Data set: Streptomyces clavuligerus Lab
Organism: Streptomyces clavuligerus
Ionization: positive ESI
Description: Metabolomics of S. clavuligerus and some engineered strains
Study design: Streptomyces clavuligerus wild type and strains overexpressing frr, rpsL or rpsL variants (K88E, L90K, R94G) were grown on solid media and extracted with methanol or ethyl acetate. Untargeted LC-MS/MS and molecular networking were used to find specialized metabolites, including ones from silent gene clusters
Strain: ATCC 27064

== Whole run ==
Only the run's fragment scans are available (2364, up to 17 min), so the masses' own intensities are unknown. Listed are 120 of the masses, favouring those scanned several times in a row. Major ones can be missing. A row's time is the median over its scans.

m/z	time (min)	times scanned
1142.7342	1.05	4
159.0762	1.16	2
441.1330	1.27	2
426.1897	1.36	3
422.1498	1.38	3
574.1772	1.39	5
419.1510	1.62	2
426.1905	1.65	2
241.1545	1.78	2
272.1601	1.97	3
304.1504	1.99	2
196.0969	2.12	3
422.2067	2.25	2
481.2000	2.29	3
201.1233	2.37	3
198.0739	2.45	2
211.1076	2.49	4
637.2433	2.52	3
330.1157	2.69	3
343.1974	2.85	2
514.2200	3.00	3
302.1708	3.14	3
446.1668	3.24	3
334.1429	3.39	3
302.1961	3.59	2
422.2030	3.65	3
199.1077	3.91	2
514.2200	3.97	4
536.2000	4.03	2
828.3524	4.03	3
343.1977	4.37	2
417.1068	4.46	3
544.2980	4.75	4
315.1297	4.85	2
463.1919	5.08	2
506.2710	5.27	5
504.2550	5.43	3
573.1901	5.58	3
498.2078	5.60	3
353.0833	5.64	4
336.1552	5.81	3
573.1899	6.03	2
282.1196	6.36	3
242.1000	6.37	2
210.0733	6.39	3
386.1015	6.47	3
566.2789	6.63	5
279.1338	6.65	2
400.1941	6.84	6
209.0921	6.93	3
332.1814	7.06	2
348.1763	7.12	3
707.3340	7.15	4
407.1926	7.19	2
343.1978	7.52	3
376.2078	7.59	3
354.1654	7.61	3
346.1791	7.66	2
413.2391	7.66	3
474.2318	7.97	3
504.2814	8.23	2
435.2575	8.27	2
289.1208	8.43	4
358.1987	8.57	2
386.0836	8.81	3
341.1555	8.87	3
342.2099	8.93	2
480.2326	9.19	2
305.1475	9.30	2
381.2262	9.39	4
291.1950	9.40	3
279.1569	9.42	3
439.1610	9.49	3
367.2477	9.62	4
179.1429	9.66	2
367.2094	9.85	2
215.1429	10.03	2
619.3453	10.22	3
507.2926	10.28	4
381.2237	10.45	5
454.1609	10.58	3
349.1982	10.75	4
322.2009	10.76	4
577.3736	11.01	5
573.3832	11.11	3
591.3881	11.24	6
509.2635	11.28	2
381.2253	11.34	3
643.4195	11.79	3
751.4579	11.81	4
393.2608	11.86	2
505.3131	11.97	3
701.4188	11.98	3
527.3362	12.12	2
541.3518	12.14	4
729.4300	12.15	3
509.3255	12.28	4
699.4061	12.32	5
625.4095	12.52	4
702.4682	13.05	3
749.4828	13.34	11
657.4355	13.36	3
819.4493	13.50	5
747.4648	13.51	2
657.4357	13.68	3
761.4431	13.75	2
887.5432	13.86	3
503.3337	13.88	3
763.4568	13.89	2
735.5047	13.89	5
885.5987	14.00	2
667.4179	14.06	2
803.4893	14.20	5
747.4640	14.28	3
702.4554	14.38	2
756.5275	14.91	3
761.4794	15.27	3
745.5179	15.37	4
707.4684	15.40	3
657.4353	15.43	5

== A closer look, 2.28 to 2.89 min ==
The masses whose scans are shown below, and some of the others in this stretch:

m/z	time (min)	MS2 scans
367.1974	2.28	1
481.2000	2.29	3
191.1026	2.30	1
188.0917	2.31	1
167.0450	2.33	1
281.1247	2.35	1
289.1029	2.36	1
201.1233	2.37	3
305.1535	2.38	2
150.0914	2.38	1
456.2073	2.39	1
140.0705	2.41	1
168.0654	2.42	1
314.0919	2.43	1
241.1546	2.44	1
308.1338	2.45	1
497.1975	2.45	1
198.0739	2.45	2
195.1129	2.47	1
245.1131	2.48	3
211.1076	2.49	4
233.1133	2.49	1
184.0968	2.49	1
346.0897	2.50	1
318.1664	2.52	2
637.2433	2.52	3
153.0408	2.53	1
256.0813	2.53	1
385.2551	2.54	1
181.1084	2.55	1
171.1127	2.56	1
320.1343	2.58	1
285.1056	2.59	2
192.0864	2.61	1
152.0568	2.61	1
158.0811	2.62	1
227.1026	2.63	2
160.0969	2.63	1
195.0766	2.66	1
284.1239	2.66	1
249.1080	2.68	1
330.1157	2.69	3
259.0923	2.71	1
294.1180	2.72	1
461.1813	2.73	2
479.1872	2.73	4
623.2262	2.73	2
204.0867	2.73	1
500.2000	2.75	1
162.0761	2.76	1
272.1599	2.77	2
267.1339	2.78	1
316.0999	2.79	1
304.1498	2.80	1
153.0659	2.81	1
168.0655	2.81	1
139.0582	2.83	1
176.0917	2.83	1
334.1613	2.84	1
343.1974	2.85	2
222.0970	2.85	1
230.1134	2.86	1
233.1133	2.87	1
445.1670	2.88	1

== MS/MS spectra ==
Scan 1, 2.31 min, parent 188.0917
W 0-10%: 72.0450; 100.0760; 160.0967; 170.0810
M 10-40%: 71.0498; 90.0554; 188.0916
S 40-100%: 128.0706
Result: C8H14NO4+; most likely C8H13NO4 as [M+H]+. No structure assigned.
Annotated peaks: 71.0498 = C4H7O+; 72.0450 = C3H6NO+; 90.0554 = C3H8NO2+ loss of C5H6O2; 100.0760 = C5H10NO+ loss of C3H4O3; 128.0706 = C6H10NO2+ loss of C2H4O2; 160.0967 = C7H14NO3+ loss of CO; 170.0810 = C8H12NO3+ loss of H2O; 188.0916 = precursor

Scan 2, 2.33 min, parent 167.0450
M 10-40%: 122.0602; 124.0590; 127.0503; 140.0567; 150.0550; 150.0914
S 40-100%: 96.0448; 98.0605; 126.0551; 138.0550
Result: Tentative composition C7H7N2O3+. Some main peaks are unassigned, so the spectrum may be mixed.

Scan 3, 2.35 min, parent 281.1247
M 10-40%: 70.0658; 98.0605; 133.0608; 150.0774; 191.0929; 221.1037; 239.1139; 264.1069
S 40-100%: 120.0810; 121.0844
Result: Mass differences fit C2H2O to 239.1139, C2H4O2 to 221.1037. By mass alone: 150.0774 C6H8N5+, 120.0810 C8H10N+, 98.0605 C5H8NO+. No formula scored well. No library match.

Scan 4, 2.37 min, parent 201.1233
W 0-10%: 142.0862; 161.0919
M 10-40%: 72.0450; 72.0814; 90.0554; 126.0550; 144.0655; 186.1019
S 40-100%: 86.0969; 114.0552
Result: Tentative composition C9H17N2O3+.
Annotated peaks: 72.0450 = C3H6NO+; 72.0814 = C4H10N+; 86.0969 = C5H12N+; 90.0554 = C3H8NO2+; 114.0552 = C5H8NO2+ loss of C4H9NO; 126.0550 = C6H8NO2+ loss of C3H9NO; 142.0862 = C7H12NO2+ loss of C2H5NO; 144.0655 = C6H10NO3+ loss of C3H7N; 161.0919 = C6H13N2O3+ loss of C3H4

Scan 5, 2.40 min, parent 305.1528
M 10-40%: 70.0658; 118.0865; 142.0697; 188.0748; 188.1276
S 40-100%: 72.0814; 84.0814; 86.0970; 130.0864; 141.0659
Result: By mass alone: 141.0659 C6H9N2O2+, 130.0864 C6H12NO2+, 118.0865 C5H12NO2+, 86.0970 C5H12N+, 84.0814 C5H10N+. Ranked ion formulas (unconfirmed): C13H25N2O4S+, score 0.31. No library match.

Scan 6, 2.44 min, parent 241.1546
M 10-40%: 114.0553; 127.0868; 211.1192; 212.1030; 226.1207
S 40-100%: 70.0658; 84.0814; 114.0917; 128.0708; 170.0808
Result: Tentative composition C12H21N2O3+.
Annotated peaks: 70.0658 = C4H8N+; 84.0814 = C5H10N+; 114.0553 = C5H8NO2+; 114.0917 = C6H12NO+; 127.0868 = C6H11N2O+; 128.0708 = C6H10NO2+; 170.0808 = C8H12NO3+ loss of C4H9N

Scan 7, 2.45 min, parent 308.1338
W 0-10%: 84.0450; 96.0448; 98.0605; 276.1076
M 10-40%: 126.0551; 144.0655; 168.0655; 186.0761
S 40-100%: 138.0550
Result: Tentatively COC1OC(CO)C(O)C(OC(C)C(=O)O)C1NC(C)=O or a related isomer (C12H21NO8, [M+H]+). Class: Organooxygen compounds.
Chance of each structure for C12H21NO8 [M+H]+: COC1OC(CO)C(O)C(OC(C)C(=O)O)C1NC(C)=O: 37%; not listed: 63%
Annotated peaks: 84.0450 = C4H6NO+; 96.0448 = C5H6NO+; 98.0605 = C5H8NO+; 126.0551 = C6H8NO2+; 138.0550 = C7H8NO2+; 144.0655 = C6H10NO3+; 168.0655 = C8H10NO3+; 186.0761 = C8H12NO4+; 276.1076 = C11H18NO7+ loss of CH4O

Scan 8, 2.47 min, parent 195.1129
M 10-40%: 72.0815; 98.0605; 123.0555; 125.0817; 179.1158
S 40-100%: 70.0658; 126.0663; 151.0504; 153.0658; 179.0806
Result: Tentative composition C10H15N2O2+.
Annotated peaks: 70.0658 = C4H8N+; 72.0815 = C4H10N+; 98.0605 = C5H8NO+ loss of C5H7NO; 123.0555 = C6H7N2O+ loss of C4H8O; 151.0504 = C7H7N2O2+ loss of C3H8; 153.0658 = C7H9N2O2+ loss of C3H6

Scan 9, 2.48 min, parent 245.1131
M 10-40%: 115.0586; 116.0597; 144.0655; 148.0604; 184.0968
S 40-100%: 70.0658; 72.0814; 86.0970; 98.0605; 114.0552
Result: C10H17N2O5+; most likely C10H16N2O5 as [M+H]+. No structure assigned. Class: Carboxylic acids and derivatives.
Annotated peaks: 70.0658 = C4H8N+; 72.0814 = C4H10N+; 86.0970 = C5H12N+; 98.0605 = C5H8NO+; 114.0552 = C5H8NO2+; 144.0655 = C6H10NO3+; 148.0604 = C5H10NO4+ loss of C5H7NO; 184.0968 = C9H14NO3+ loss of CH3NO2

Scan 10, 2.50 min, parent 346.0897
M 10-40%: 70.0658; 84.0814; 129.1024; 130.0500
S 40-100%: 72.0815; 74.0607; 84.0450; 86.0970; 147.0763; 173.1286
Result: Elutes with scan 7, and together they fit one molecule, C12H21NO8, as [M+H]+ there and [M+K]+ here. So this ion is probably C12H21KNO8+.
Annotated peaks: 70.0658 = C4H8N+; 72.0815 = C4H10N+; 74.0607 = C3H8NO+; 84.0450 = C4H6NO+; 84.0814 = C5H10N+; 86.0970 = C5H12N+; 130.0500 = C5H8NO3+

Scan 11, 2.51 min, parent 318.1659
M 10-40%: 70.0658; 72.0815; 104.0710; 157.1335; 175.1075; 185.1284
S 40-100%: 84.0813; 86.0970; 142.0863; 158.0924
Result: Tentative composition C13H24N3O6+. This spectrum alone may not be enough to confirm it.
Chance of each structure for C13H23N3O6 [M+H]+: Leu-Asp-Ala, CC(C)CC(N)C(=O)NC(CC(=O)O)C(=O)NC(C)C(=O)O: 11%; Ile-Asp-Ala, CCC(C)C(N)C(=O)NC(CC(=O)O)C(=O)NC(C)C(=O)O: 6%; not listed: 83%
Annotated peaks: 70.0658 = C4H8N+; 72.0815 = C4H10N+; 84.0813 = C5H10N+; 86.0970 = C5H12N+; 104.0710 = C4H10NO2+; 142.0863 = C7H12NO2+; 157.1335 = C8H17N2O+; 158.0924 = C6H12N3O2+; 175.1075 = C7H15N2O3+; 185.1284 = C9H17N2O2+

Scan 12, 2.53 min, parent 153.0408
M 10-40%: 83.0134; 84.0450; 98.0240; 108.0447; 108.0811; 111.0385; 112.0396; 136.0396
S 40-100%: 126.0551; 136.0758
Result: C5H5N4O2+; most likely C5H4N4O2 as [M+H]+. No structure assigned. Some main peaks are unassigned, so the spectrum may be mixed.

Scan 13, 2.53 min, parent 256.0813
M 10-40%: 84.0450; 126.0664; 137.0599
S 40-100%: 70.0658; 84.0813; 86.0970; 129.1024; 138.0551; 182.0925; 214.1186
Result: Tentative composition C11H14NO6+. This spectrum alone may not be enough to confirm it.

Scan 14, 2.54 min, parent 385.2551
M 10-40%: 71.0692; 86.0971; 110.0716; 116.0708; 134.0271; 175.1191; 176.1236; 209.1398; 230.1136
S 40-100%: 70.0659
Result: Likely Ile-Pro-Arg, CCC(C)C(N)C(=O)N1CCCC1C(=O)NC(CCCN=C(N)N)C(=O)O or a close isomer (C17H32N6O4, [M+H]+). Class: Polypeptides.
Annotated peaks: 70.0659 = C4H8N+; 86.0971 = C5H12N+; 110.0716 = C5H8N3+; 116.0708 = C5H10NO2+; 175.1191 = C6H15N4O2+; 209.1398 = C10H17N4O+; 230.1136 = C9H16N3O4+

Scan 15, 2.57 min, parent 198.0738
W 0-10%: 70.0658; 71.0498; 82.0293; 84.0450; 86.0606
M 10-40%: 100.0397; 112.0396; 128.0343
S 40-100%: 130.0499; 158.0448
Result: By mass alone: 130.0499 C5H8NO3+, 128.0343 C5H6NO3+, 100.0397 C4H6NO2+, 86.0606 C4H8NO+, 84.0450 C4H6NO+. Ranked ion formulas (unconfirmed): C7H13NNaO4+, score 0.09. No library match.

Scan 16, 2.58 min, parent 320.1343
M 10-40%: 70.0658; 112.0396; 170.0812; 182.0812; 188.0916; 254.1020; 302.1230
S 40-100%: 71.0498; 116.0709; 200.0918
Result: Mass differences fit C5H8O4 to 188.0916. By mass alone: 170.0812 C8H12NO3+, 116.0709 C5H10NO2+, 112.0396 C5H6NO2+. No formula scored well. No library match.

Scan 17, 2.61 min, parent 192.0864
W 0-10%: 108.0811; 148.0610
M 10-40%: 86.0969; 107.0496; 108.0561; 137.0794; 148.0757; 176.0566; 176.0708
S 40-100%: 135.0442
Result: Tentative composition C7H14NO5+. This ion alone may not settle the call. Some main peaks are unassigned, so the spectrum may be mixed.

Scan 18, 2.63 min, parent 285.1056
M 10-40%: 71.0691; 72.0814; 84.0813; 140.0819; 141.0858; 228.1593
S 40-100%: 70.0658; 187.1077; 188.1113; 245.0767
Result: The ion is C10H18N2NaO6+. This scan alone may not settle the call.

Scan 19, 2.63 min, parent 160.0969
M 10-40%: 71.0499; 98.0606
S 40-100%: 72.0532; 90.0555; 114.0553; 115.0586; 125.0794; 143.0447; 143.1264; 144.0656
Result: C7H14NO3+; most likely C7H13NO3 as [M+H]+. No structure assigned.

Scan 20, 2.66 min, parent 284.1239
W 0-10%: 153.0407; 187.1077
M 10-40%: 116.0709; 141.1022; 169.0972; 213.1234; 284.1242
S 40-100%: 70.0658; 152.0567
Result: Tentative composition C12H18N3O5+. This spectrum alone may not be enough to confirm it.
Chance of each structure for C12H17N3O5 [M+H]+: O=C(O)CNC(=O)C1CCCN1C(=O)C1CCC(=O)N1 (in silico): 11%; O=C1CCC(C(=O)NCC(=O)N2CCCC2C(=O)O)N1: 4%; not listed: 85%
Annotated peaks: 70.0658 = C4H8N+; 116.0709 = C5H10NO2+; 141.1022 = C7H13N2O+; 169.0972 = C8H13N2O2+; 187.1077 = C8H15N2O3+ loss of C4H3NO2; 213.1234 = C10H17N2O3+ loss of C2HNO2; 284.1242 = precursor

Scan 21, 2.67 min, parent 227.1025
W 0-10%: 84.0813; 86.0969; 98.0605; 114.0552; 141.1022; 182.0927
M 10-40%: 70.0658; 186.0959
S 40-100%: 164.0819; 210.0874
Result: The ion is C10H15N2O4+. This scan alone may not settle the call. Some main peaks are unassigned, so the spectrum may be mixed.

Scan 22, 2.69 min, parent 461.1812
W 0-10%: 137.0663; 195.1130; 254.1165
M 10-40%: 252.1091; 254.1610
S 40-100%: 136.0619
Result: By mass alone: 136.0619 C5H6N5+. Ranked ion formulas (unconfirmed): C17H29N6O7S+, score 0.16. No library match.

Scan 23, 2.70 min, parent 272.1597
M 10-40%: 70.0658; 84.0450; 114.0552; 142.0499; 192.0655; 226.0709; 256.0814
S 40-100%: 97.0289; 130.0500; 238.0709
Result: By mass alone: 142.0499 C6H8NO3+, 130.0500 C5H8NO3+, 114.0552 C5H8NO2+, 97.0289 C5H5O2+, 84.0450 C4H6NO+. No formula scored well. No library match.

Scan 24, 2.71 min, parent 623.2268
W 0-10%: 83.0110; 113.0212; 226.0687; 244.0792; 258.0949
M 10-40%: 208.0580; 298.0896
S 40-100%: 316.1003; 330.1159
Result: Tentative composition C23H40N2NaO16+.
Annotated peaks: 83.0110 = C2H4NaO2+; 113.0212 = C3H6NaO3+; 208.0580 = C8H11NNaO4+; 226.0687 = C8H13NNaO5+; 244.0792 = C8H15NNaO6+; 258.0949 = C9H17NNaO6+; 298.0896 = C11H17NNaO7+; 316.1003 = C11H19NNaO8+; 330.1159 = C12H21NNaO8+

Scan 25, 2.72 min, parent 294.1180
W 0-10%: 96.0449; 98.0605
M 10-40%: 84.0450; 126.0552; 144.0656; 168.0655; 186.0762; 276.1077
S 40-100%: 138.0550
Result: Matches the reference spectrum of N-Acetylmuramic Acid. Formula C11H19NO8, ion [M+H]+, structure CC(O)=NC1C(O)OC(CO)C(O)C1OC(C)C(=O)O. (Organic oxygen compounds / Organooxygen compounds).
Annotated peaks: 84.0450 = C4H6NO+; 96.0449 = C5H6NO+; 98.0605 = C5H8NO+; 126.0552 = C6H8NO2+; 138.0550 = C7H8NO2+; 144.0656 = C6H10NO3+; 168.0655 = C8H10NO3+; 186.0762 = C8H12NO4+; 276.1077 = C11H18NO7+ loss of H2O

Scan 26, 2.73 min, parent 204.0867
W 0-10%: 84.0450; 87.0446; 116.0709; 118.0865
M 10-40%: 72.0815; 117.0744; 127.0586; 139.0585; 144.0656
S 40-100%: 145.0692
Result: The ion is C8H14NO5+. May be an in-source fragment. Some main peaks are unassigned, so the spectrum may be mixed.

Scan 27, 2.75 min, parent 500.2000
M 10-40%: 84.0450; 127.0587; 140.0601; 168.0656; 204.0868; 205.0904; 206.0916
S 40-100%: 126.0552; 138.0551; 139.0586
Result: By mass alone: 168.0656 C8H10NO3+, 138.0551 C7H8NO2+, 126.0552 C6H8NO2+. No formula scored well. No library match.

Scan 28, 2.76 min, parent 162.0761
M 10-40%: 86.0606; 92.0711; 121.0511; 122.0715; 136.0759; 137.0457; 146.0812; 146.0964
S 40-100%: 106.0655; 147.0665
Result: The ion is C6H12NO4+. This ion alone may not settle the call. Some main peaks are unassigned, so the spectrum may be mixed.

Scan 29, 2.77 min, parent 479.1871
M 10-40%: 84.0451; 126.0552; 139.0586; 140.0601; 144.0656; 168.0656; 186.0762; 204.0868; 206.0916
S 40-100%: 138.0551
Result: Likely (NAG)(NAM)-None, CC(=O)NC1C(OC2C(CO)OC(O)C(NC(C)=O)C2OC(C)C(=O)O)OC(CO)C(O)C1O or a close isomer (C19H32N2O13, [M+H-H2O]+). Class: Organooxygen compounds.
Chance of each structure: (NAG)(NAM)-None, CC(=O)NC1C(OC2C(CO)OC(O)C(NC(C)=O)C2OC(C)C(=O)O)OC(CO)C(O)C1O as [M+H-H2O]+: 14%; (NAG)(anNAM)-None, CC(=O)NC1C(OC2C3COC(O3)C(NC(C)=O)C2OC(C)C(=O)O)OC(CO)C(O)C1O as [M+H]+: 4%; not listed: 82%
Annotated peaks: 84.0451 = C4H6NO+; 126.0552 = C6H8NO2+; 138.0551 = C7H8NO2+; 144.0656 = C6H10NO3+; 168.0656 = C8H10NO3+; 186.0762 = C8H12NO4+; 204.0868 = C8H14NO5+

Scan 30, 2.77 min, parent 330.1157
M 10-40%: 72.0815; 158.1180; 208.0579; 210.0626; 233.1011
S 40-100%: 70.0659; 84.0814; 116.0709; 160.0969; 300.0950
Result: C12H21NNaO8+; most likely C12H21NO8 as [M+Na]+. No structure assigned. Class: Organooxygen compounds. This scan alone may not settle the call.
Chance of each structure for C12H21NO8 [M+Na]+: COC1OC(CO)C(O)C(OC(C)C(=O)O)C1NC(C)=O: 44%; not listed: 56%
Annotated peaks: 70.0659 = C4H8N+; 72.0815 = C4H10N+; 84.0814 = C5H10N+; 116.0709 = C5H10NO2+; 158.1180 = C8H16NO2+; 160.0969 = C7H14NO3+; 208.0579 = C8H11NNaO4+

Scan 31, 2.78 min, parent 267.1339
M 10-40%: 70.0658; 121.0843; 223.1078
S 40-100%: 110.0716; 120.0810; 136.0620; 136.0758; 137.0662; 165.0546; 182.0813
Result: Tentative composition C13H19N2O4+.
Annotated peaks: 70.0658 = C4H8N+; 120.0810 = C8H10N+; 136.0758 = C8H10NO+; 165.0546 = C9H9O3+; 182.0813 = C9H12NO3+ loss of C4H7NO; 223.1078 = C11H15N2O3+ loss of C2H4O

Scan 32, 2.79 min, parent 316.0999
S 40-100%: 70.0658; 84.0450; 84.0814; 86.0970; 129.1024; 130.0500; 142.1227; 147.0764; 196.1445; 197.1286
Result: Appears at about the same time as scan 25, and the two masses fit one molecule, C11H19NO8, as [M+H]+ there and [M+Na]+ here. Likely N-Acetylmuramic Acid, CC(=O)NC1C(O)OC(CO)C(O)C1OC(C)C(=O)O or a close isomer (C11H19NO8, [M+Na]+). Class: Organooxygen compounds. This ion alone may not settle the call.
Annotated peaks: 70.0658 = C4H8N+; 84.0450 = C4H6NO+; 84.0814 = C5H10N+; 86.0970 = C5H12N+; 130.0500 = C5H8NO3+; 142.1227 = C8H16NO+

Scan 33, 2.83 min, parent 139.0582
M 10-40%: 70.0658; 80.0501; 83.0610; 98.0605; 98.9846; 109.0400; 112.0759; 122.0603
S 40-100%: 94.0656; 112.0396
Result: The ion is C7H8NO2+. What was isolated is the M+1 isotope of that ion.

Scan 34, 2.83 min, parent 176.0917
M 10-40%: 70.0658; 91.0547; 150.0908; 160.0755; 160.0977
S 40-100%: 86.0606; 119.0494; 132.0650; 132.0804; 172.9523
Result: C7H14NO4+; most likely C7H13NO4 as [M+H]+. No structure assigned.

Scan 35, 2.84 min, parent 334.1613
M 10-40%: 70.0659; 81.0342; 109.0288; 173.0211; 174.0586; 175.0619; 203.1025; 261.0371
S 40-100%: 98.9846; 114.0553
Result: By mass alone: 114.0553 C5H8NO2+, 109.0288 C6H5O2+. No formula scored well. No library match.

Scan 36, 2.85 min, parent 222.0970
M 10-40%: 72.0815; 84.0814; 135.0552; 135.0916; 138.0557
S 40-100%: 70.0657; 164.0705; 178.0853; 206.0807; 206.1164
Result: Tentative composition C8H16NO6+.

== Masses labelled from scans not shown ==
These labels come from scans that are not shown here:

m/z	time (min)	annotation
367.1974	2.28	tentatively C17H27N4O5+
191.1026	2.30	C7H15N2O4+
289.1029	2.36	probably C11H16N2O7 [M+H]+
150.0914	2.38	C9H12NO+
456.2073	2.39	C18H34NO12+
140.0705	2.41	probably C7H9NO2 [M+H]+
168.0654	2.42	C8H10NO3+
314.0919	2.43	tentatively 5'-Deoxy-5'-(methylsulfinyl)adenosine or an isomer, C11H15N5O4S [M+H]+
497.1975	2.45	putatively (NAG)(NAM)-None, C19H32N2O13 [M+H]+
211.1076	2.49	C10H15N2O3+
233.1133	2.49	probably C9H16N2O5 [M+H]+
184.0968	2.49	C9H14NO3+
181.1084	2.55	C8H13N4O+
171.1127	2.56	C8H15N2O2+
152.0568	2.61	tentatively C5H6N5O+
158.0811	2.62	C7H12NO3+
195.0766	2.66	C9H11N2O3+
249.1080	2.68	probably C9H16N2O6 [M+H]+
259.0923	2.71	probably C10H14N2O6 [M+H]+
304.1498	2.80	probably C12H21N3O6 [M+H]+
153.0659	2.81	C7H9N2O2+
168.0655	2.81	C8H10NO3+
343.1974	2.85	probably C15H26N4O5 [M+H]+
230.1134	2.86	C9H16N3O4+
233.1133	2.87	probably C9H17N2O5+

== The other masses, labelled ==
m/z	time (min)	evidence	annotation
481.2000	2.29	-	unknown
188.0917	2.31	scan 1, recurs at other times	probably C8H13NO4 [M+H]+ (perhaps background, or a peak's tail)
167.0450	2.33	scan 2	tentatively C7H7N2O3+ (the spectrum may be mixed)
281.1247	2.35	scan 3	unknown
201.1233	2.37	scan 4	tentatively C9H17N2O3+
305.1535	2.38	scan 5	unknown
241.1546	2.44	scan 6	tentatively C12H21N2O3+
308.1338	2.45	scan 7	tentatively COC1OC(CO)C(O)C(OC(C)C(=O)O)C1NC(C)=O or an isomer, C12H21NO8 [M+H]+
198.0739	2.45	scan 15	unknown
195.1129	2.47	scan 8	tentatively C10H15N2O2+
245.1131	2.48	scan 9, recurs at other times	probably C10H16N2O5 [M+H]+ (perhaps background, or a peak's tail)
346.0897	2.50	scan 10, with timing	probably [M+K]+ of the molecule that gives 308.1338 (tentatively COC1OC(CO)C(O)C(OC(C)C(=O)O)C1NC(C)=O or an isomer)
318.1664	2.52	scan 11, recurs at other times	tentatively C13H24N3O6+ (perhaps background, or a peak's tail)
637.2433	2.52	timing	probably [2M+Na]+ of the molecule that gives 308.1338 (tentatively COC1OC(CO)C(O)C(OC(C)C(=O)O)C1NC(C)=O or an isomer)
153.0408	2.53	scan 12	probably C5H4N4O2 [M+H]+ (the spectrum may be mixed)
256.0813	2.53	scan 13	tentatively C11H14NO6+
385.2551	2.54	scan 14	likely Ile-Pro-Arg or an isomer, C17H32N6O4 [M+H]+
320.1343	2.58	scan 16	unknown
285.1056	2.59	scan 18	probably C10H18N2NaO6+
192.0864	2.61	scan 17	tentatively C7H14NO5+ (the spectrum may be mixed)
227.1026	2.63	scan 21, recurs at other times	probably C10H15N2O4+ (the spectrum may be mixed) (perhaps background, or a peak's tail)
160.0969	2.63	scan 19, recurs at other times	probably C7H13NO3 [M+H]+ (perhaps background, or a peak's tail)
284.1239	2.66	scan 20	tentatively C12H18N3O5+
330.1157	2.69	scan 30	probably C12H21NO8 [M+Na]+
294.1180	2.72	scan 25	putatively N-Acetylmuramic Acid, C11H19NO8 [M+H]+
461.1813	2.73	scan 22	unknown
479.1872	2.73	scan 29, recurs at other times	likely (NAG)(NAM)-None or an isomer, C19H32N2O13 [M+H-H2O]+ (perhaps background, or a peak's tail)
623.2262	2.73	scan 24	tentatively C23H40N2NaO16+
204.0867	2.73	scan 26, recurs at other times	probably C8H14NO5+ (the spectrum may be mixed) (perhaps background, or a peak's tail)
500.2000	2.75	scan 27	unknown
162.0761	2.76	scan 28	probably C6H12NO4+ (the spectrum may be mixed)
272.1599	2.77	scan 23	unknown
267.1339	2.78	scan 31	tentatively C13H19N2O4+
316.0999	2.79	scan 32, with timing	probably [M+Na]+ of the molecule that gives 294.1180 (putatively N-Acetylmuramic Acid)
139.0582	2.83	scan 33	perhaps an isotope peak of C7H8NO2+
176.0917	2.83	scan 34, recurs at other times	probably C7H13NO4 [M+H]+ (perhaps background, or a peak's tail)
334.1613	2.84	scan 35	unknown
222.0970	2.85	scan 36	tentatively C8H16NO6+
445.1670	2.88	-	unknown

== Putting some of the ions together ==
- At 2.45 min, 3 masses probably come from one molecule, tentatively COC1OC(CO)C(O)C(OC(C)C(=O)O)C1NC(C)=O or an isomer (C12H21NO8): 308.1338 [M+H]+, 346.0897 [M+K]+ and 637.2433 [2M+Na]+.
- At 2.72 min, 2 masses probably come from one molecule, putatively N-Acetylmuramic Acid (C11H19NO8): 294.1180 [M+H]+ and 316.0999 [M+Na]+.